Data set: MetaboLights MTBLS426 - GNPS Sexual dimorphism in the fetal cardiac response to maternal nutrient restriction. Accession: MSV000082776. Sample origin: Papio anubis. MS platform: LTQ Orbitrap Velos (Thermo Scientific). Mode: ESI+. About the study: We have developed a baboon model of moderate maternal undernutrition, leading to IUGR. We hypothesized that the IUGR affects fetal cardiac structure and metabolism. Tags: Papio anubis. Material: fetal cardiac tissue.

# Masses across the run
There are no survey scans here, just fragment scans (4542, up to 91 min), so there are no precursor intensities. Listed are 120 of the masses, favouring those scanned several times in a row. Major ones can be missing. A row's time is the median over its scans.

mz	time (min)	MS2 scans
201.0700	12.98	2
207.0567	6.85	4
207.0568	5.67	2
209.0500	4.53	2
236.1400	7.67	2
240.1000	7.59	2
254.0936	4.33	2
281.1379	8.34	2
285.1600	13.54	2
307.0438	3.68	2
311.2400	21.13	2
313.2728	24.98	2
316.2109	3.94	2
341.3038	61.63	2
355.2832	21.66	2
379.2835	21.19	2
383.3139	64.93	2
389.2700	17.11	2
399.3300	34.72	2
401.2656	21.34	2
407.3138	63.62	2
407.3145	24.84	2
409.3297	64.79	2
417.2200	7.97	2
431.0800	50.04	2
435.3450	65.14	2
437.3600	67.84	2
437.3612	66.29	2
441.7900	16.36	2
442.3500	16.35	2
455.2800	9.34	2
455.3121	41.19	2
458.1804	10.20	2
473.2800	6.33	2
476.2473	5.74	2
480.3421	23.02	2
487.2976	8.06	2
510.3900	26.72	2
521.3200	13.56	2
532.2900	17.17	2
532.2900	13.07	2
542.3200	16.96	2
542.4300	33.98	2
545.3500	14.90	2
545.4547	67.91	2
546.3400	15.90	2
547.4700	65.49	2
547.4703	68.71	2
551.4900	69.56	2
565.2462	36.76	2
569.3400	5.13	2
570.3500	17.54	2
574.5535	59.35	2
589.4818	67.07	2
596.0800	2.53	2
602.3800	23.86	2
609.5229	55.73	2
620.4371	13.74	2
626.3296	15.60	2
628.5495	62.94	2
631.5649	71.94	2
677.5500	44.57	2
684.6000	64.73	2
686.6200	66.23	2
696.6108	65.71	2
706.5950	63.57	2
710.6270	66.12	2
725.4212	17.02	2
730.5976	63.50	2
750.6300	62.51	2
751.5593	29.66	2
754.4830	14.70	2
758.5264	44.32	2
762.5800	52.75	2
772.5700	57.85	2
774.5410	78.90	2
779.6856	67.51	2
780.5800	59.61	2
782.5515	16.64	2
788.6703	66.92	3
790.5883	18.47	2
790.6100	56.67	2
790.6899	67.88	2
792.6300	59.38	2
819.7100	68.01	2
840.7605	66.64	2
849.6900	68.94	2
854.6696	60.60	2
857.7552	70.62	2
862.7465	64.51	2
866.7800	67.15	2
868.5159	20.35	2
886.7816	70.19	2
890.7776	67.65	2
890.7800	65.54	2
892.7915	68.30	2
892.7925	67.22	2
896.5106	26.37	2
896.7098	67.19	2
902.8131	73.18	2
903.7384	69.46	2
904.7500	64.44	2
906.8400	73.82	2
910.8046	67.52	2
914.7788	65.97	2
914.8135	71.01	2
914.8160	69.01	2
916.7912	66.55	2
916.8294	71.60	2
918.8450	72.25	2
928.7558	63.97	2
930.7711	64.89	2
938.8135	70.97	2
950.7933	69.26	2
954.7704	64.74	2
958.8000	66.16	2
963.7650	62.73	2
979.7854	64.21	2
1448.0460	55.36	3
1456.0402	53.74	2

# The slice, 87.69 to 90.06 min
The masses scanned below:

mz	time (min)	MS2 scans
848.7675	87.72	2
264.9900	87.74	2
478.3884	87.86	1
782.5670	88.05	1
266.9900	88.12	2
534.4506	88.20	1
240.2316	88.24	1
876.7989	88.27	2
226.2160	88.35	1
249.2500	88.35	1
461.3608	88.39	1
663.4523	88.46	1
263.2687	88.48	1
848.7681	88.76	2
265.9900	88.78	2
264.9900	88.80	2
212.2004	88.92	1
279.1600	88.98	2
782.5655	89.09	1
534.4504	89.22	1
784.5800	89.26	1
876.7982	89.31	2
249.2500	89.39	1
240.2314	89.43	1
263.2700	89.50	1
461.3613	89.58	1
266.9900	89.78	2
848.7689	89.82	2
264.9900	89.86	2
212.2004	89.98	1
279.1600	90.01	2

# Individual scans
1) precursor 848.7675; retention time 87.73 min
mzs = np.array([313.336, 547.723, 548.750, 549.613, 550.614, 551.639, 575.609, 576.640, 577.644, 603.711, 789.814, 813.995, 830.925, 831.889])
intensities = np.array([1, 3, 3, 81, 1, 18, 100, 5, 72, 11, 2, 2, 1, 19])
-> C53H102NO6+; most likely C53H98O6 as [M+NH4]+. No structure assigned.

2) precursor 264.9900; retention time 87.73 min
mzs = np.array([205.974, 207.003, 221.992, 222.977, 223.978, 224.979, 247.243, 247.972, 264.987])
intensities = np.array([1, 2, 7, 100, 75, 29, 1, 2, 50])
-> Likely inorganic or metal-containing ion. Confidence 0.80.

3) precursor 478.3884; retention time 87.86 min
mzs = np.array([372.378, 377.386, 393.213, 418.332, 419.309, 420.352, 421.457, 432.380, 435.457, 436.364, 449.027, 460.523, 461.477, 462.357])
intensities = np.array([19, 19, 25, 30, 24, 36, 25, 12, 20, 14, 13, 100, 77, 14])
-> Best ion formula, uncertain: C29H52NO4+. Much of the strong signal is not assigned to this ion.

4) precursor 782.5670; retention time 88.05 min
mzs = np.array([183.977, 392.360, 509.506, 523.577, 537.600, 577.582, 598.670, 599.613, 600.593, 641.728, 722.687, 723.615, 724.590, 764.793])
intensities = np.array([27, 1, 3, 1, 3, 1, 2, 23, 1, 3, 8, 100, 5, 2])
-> Best ion formula, uncertain: C44H81NO8P+. Much of the strong signal is not assigned to this ion.

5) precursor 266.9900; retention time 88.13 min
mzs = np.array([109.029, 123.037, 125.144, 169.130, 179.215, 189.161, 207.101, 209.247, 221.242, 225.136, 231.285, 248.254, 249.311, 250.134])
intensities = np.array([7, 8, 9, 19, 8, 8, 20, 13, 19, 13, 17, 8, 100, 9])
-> Likely inorganic or metal-containing ion. This scan alone may not settle the call. Confidence 0.78.

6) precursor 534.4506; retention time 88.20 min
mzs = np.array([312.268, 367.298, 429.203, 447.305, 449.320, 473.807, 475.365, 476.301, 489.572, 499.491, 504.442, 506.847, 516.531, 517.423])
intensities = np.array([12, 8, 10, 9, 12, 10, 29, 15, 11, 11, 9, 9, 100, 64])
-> Best ion formula, uncertain: C33H60NO4+. Much of the strong signal is not assigned to this ion.

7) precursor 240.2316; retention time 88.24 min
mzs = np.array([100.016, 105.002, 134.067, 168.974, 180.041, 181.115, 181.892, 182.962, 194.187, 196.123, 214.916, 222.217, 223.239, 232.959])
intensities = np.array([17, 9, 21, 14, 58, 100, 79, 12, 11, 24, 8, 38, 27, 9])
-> Best ion formula, uncertain: C15H30NO+. Much of the strong signal is not assigned to this ion.

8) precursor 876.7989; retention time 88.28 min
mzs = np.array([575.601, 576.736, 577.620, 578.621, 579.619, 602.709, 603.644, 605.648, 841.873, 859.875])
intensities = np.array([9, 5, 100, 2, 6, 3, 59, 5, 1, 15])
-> Ion formula C55H106NO6+; adduct and structure open. This scan alone may not settle the call.

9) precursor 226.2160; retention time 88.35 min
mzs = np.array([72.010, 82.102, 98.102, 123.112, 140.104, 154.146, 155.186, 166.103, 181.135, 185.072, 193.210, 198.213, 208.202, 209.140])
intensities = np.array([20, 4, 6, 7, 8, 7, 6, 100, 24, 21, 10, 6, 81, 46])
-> Best ion formula, uncertain: C14H28NO+. This scan alone may not settle the call. Much of the strong signal is not assigned to this ion.

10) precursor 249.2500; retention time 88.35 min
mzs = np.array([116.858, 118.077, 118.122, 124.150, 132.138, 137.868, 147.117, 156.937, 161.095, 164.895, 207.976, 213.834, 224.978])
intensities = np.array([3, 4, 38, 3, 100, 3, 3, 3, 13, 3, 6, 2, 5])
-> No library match. No formula scored well.

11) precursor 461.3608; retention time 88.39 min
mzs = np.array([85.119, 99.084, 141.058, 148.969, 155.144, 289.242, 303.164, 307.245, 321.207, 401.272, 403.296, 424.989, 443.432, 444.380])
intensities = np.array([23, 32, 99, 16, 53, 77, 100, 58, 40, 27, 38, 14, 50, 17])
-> Ion formula C29H49O4+; adduct and structure open. This scan alone may not settle the call. Much of the strong signal is not assigned to this ion.

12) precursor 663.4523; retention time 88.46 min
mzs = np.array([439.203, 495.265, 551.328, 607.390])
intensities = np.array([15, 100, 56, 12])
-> Likely Tris(2,4-di-tert-butylphenyl)phosphate, CC(C)(C)c1ccc(OP(=O)(Oc2ccc(C(C)(C)C)cc2C(C)(C)C)Oc2ccc(C(C)(C)C)cc2C(C)(C)C)c(C(C)(C)C)c1 (C42H63O4P, [M+H]+). Confidence 0.80.
Peaks:
607.390: C38H56O4P+ loss of C4H8
551.328: C34H48O4P+
495.265: C30H40O4P+
439.203: C26H32O4P+
Possible structures for C42H63O4P [M+H]+ (probability):
80% Tris(2,4-di-tert-butylphenyl)phosphate, CC(C)(C)c1ccc(OP(=O)(Oc2ccc(C(C)(C)C)cc2C(C)(C)C)Oc2ccc(C(C)(C)C)cc2C(C)(C)C)c(C(C)(C)C)c1
4% tris(3,5-ditert-butylphenyl) phosphate, CC(C)(C)c1cc(OP(=O)(Oc2cc(C(C)(C)C)cc(C(C)(C)C)c2)Oc2cc(C(C)(C)C)cc(C(C)(C)C)c2)cc(C(C)(C)C)c1
16% not listed

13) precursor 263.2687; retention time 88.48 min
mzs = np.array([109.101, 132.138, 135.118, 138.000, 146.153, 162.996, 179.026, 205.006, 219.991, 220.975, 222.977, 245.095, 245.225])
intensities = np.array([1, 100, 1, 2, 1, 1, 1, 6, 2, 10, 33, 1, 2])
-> Best ion formula, uncertain: C14H35N2O2+. Confidence 0.81.
Peaks:
132.138: C7H18NO+

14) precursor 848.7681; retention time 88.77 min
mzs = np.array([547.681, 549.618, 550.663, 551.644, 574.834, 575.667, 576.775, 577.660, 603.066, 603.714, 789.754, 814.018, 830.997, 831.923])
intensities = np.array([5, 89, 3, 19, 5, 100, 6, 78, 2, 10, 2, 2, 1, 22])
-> Best ion formula, uncertain: C53H102NO6+.

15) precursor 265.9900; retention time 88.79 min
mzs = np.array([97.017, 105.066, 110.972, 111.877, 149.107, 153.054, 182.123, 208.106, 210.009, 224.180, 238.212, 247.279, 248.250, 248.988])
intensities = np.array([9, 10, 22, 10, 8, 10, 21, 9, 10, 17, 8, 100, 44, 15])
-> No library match. No formula scored well.

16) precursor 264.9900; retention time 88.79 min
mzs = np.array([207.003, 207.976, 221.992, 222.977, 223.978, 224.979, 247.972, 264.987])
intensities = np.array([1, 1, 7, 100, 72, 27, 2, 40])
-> Likely inorganic or metal-containing ion. Confidence 0.80.

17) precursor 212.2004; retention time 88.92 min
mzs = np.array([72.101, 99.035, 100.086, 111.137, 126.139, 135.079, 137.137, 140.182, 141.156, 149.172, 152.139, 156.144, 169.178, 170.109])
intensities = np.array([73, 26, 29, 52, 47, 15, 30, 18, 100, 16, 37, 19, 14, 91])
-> Best ion formula, uncertain: C13H26NO+. This scan alone may not settle the call. Much of the strong signal is not assigned to this ion.

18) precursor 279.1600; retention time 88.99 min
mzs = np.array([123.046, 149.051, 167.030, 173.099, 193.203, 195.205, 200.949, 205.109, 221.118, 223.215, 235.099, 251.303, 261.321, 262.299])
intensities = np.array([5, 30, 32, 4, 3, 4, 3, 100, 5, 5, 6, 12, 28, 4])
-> Best ion formula, uncertain: C16H23O4+. This scan alone may not settle the call. Much of the strong signal is not assigned to this ion.

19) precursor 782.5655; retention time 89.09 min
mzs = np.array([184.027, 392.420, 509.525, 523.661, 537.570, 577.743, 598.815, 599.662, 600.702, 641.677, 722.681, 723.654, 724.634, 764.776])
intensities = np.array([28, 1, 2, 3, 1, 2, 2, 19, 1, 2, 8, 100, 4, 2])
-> Best ion formula, uncertain: C44H81NO8P+. This scan alone may not settle the call. Much of the strong signal is not assigned to this ion.

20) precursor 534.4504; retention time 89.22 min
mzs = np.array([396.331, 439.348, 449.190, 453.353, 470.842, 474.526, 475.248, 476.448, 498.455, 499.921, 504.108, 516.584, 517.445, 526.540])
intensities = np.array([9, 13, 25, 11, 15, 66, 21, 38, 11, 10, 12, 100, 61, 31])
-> Best ion formula, uncertain: C33H60NO4+. This scan alone may not settle the call. Much of the strong signal is not assigned to this ion.

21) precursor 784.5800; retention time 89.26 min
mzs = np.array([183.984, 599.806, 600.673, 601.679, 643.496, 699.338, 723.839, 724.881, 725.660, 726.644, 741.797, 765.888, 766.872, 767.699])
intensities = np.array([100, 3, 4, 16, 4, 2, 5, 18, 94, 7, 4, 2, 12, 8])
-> Best ion formula, uncertain: C44H83NO8P+. This scan alone may not settle the call. Much of the strong signal is not assigned to this ion.

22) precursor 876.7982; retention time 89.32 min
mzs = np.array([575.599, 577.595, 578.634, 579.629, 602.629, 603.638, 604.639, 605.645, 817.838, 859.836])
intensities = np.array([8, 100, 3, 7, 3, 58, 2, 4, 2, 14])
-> Ion formula C55H106NO6+; adduct and structure open. This scan alone may not settle the call.

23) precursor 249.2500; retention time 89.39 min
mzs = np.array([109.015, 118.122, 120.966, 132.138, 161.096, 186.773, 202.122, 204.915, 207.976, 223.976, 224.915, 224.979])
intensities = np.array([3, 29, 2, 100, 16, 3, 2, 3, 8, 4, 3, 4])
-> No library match. No formula scored well.

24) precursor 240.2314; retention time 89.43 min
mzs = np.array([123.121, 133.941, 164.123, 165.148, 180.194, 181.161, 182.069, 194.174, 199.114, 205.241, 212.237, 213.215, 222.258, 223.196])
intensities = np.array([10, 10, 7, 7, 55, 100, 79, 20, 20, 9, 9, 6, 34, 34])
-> Best ion formula, uncertain: C15H30NO+. Much of the strong signal is not assigned to this ion.

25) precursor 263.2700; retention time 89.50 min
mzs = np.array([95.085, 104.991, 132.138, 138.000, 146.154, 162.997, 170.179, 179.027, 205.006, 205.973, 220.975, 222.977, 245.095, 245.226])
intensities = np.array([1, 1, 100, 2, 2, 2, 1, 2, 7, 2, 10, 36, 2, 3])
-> Best ion formula, uncertain: C14H35N2O2+. Confidence 0.81.
Peaks:
132.138: C7H18NO+

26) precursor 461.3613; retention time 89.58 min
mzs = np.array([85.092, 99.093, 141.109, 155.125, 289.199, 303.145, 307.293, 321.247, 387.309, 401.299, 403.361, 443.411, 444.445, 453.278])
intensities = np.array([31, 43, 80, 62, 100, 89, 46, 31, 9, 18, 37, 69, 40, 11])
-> Best ion formula, uncertain: C29H49O4+. This scan alone may not settle the call. Much of the strong signal is not assigned to this ion.

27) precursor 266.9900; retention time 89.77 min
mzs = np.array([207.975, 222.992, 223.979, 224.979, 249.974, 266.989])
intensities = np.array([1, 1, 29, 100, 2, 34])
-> Likely inorganic or metal-containing ion. Confidence 0.80.

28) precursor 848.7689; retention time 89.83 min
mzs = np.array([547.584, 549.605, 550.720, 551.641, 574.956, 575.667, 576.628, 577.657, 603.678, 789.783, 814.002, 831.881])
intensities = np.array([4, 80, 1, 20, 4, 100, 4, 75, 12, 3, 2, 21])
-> Ion formula C53H102NO6+; adduct and structure open. This scan alone may not settle the call.

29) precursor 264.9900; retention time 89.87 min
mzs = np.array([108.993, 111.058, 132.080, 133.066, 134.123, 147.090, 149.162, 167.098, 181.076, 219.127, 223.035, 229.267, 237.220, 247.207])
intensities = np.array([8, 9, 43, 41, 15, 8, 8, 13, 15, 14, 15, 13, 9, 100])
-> Likely inorganic or metal-containing ion. This scan alone may not settle the call. Confidence 0.78.

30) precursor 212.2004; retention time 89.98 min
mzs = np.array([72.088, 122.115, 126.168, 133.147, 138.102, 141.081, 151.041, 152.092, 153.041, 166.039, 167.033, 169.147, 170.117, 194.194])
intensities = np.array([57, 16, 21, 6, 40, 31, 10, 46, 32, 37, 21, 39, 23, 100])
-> Best ion formula, uncertain: C13H26NO+. Much of the strong signal is not assigned to this ion.

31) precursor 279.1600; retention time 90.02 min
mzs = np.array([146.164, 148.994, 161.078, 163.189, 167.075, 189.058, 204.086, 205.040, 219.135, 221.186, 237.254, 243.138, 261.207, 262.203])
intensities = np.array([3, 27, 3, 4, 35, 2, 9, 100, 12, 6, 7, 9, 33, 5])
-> Best ion formula, uncertain: C16H23O4+. This scan alone may not settle the call. Much of the strong signal is not assigned to this ion.

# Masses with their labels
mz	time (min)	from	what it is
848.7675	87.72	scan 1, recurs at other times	probably C53H98O6 [M+NH4]+ (perhaps background, or a peak's tail)
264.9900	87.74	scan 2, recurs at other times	probably an inorganic or metal-containing ion (perhaps background, or a peak's tail)
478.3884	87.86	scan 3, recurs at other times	tentatively C29H52NO4+ (the spectrum may be mixed) (perhaps background, or a peak's tail)
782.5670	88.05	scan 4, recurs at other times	tentatively C44H81NO8P+ (the spectrum may be mixed) (perhaps background, or a peak's tail)
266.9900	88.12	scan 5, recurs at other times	probably an inorganic or metal-containing ion (perhaps background, or a peak's tail)
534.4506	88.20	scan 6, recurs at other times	tentatively C33H60NO4+ (the spectrum may be mixed) (perhaps background, or a peak's tail)
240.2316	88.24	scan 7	tentatively C15H30NO+ (the spectrum may be mixed)
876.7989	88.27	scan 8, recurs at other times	probably C55H106NO6+ (perhaps background, or a peak's tail)
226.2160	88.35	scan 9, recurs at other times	tentatively C14H28NO+ (the spectrum may be mixed) (perhaps background, or a peak's tail)
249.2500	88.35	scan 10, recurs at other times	unassigned (perhaps background, or a peak's tail)
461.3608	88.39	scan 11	probably C29H49O4+ (the spectrum may be mixed)
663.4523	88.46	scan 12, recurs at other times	likely Tris(2,4-di-tert-butylphenyl)phosphate, C42H63O4P [M+H]+, usually a lab contaminant (perhaps background, or a peak's tail)
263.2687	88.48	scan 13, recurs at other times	tentatively C14H35N2O2+ (perhaps background, or a peak's tail)
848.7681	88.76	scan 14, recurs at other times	tentatively C53H102NO6+ (perhaps background, or a peak's tail)
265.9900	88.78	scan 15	unassigned
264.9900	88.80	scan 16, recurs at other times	probably an inorganic or metal-containing ion (perhaps background, or a peak's tail)
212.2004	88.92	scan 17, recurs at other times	tentatively C13H26NO+ (the spectrum may be mixed) (perhaps background, or a peak's tail)
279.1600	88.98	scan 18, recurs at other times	tentatively C16H23O4+ (the spectrum may be mixed) (perhaps background, or a peak's tail)
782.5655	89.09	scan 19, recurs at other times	tentatively C44H81NO8P+ (the spectrum may be mixed) (perhaps background, or a peak's tail)
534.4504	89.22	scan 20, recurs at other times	tentatively C33H60NO4+ (the spectrum may be mixed) (perhaps background, or a peak's tail)
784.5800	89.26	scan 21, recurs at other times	tentatively C44H83NO8P+ (the spectrum may be mixed) (perhaps background, or a peak's tail)
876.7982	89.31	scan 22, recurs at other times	probably C55H106NO6+ (perhaps background, or a peak's tail)
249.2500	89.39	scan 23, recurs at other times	unassigned (perhaps background, or a peak's tail)
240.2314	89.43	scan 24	tentatively C15H30NO+ (the spectrum may be mixed)
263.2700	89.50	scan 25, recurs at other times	tentatively C14H35N2O2+ (perhaps background, or a peak's tail)
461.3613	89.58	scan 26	tentatively C29H49O4+ (the spectrum may be mixed)
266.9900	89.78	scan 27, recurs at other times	probably an inorganic or metal-containing ion (perhaps background, or a peak's tail)
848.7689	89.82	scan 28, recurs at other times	probably C53H102NO6+ (perhaps background, or a peak's tail)
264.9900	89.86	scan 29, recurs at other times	probably an inorganic or metal-containing ion (perhaps background, or a peak's tail)
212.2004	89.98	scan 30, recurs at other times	tentatively C13H26NO+ (the spectrum may be mixed) (perhaps background, or a peak's tail)
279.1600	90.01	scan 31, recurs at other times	tentatively C16H23O4+ (the spectrum may be mixed) (perhaps background, or a peak's tail)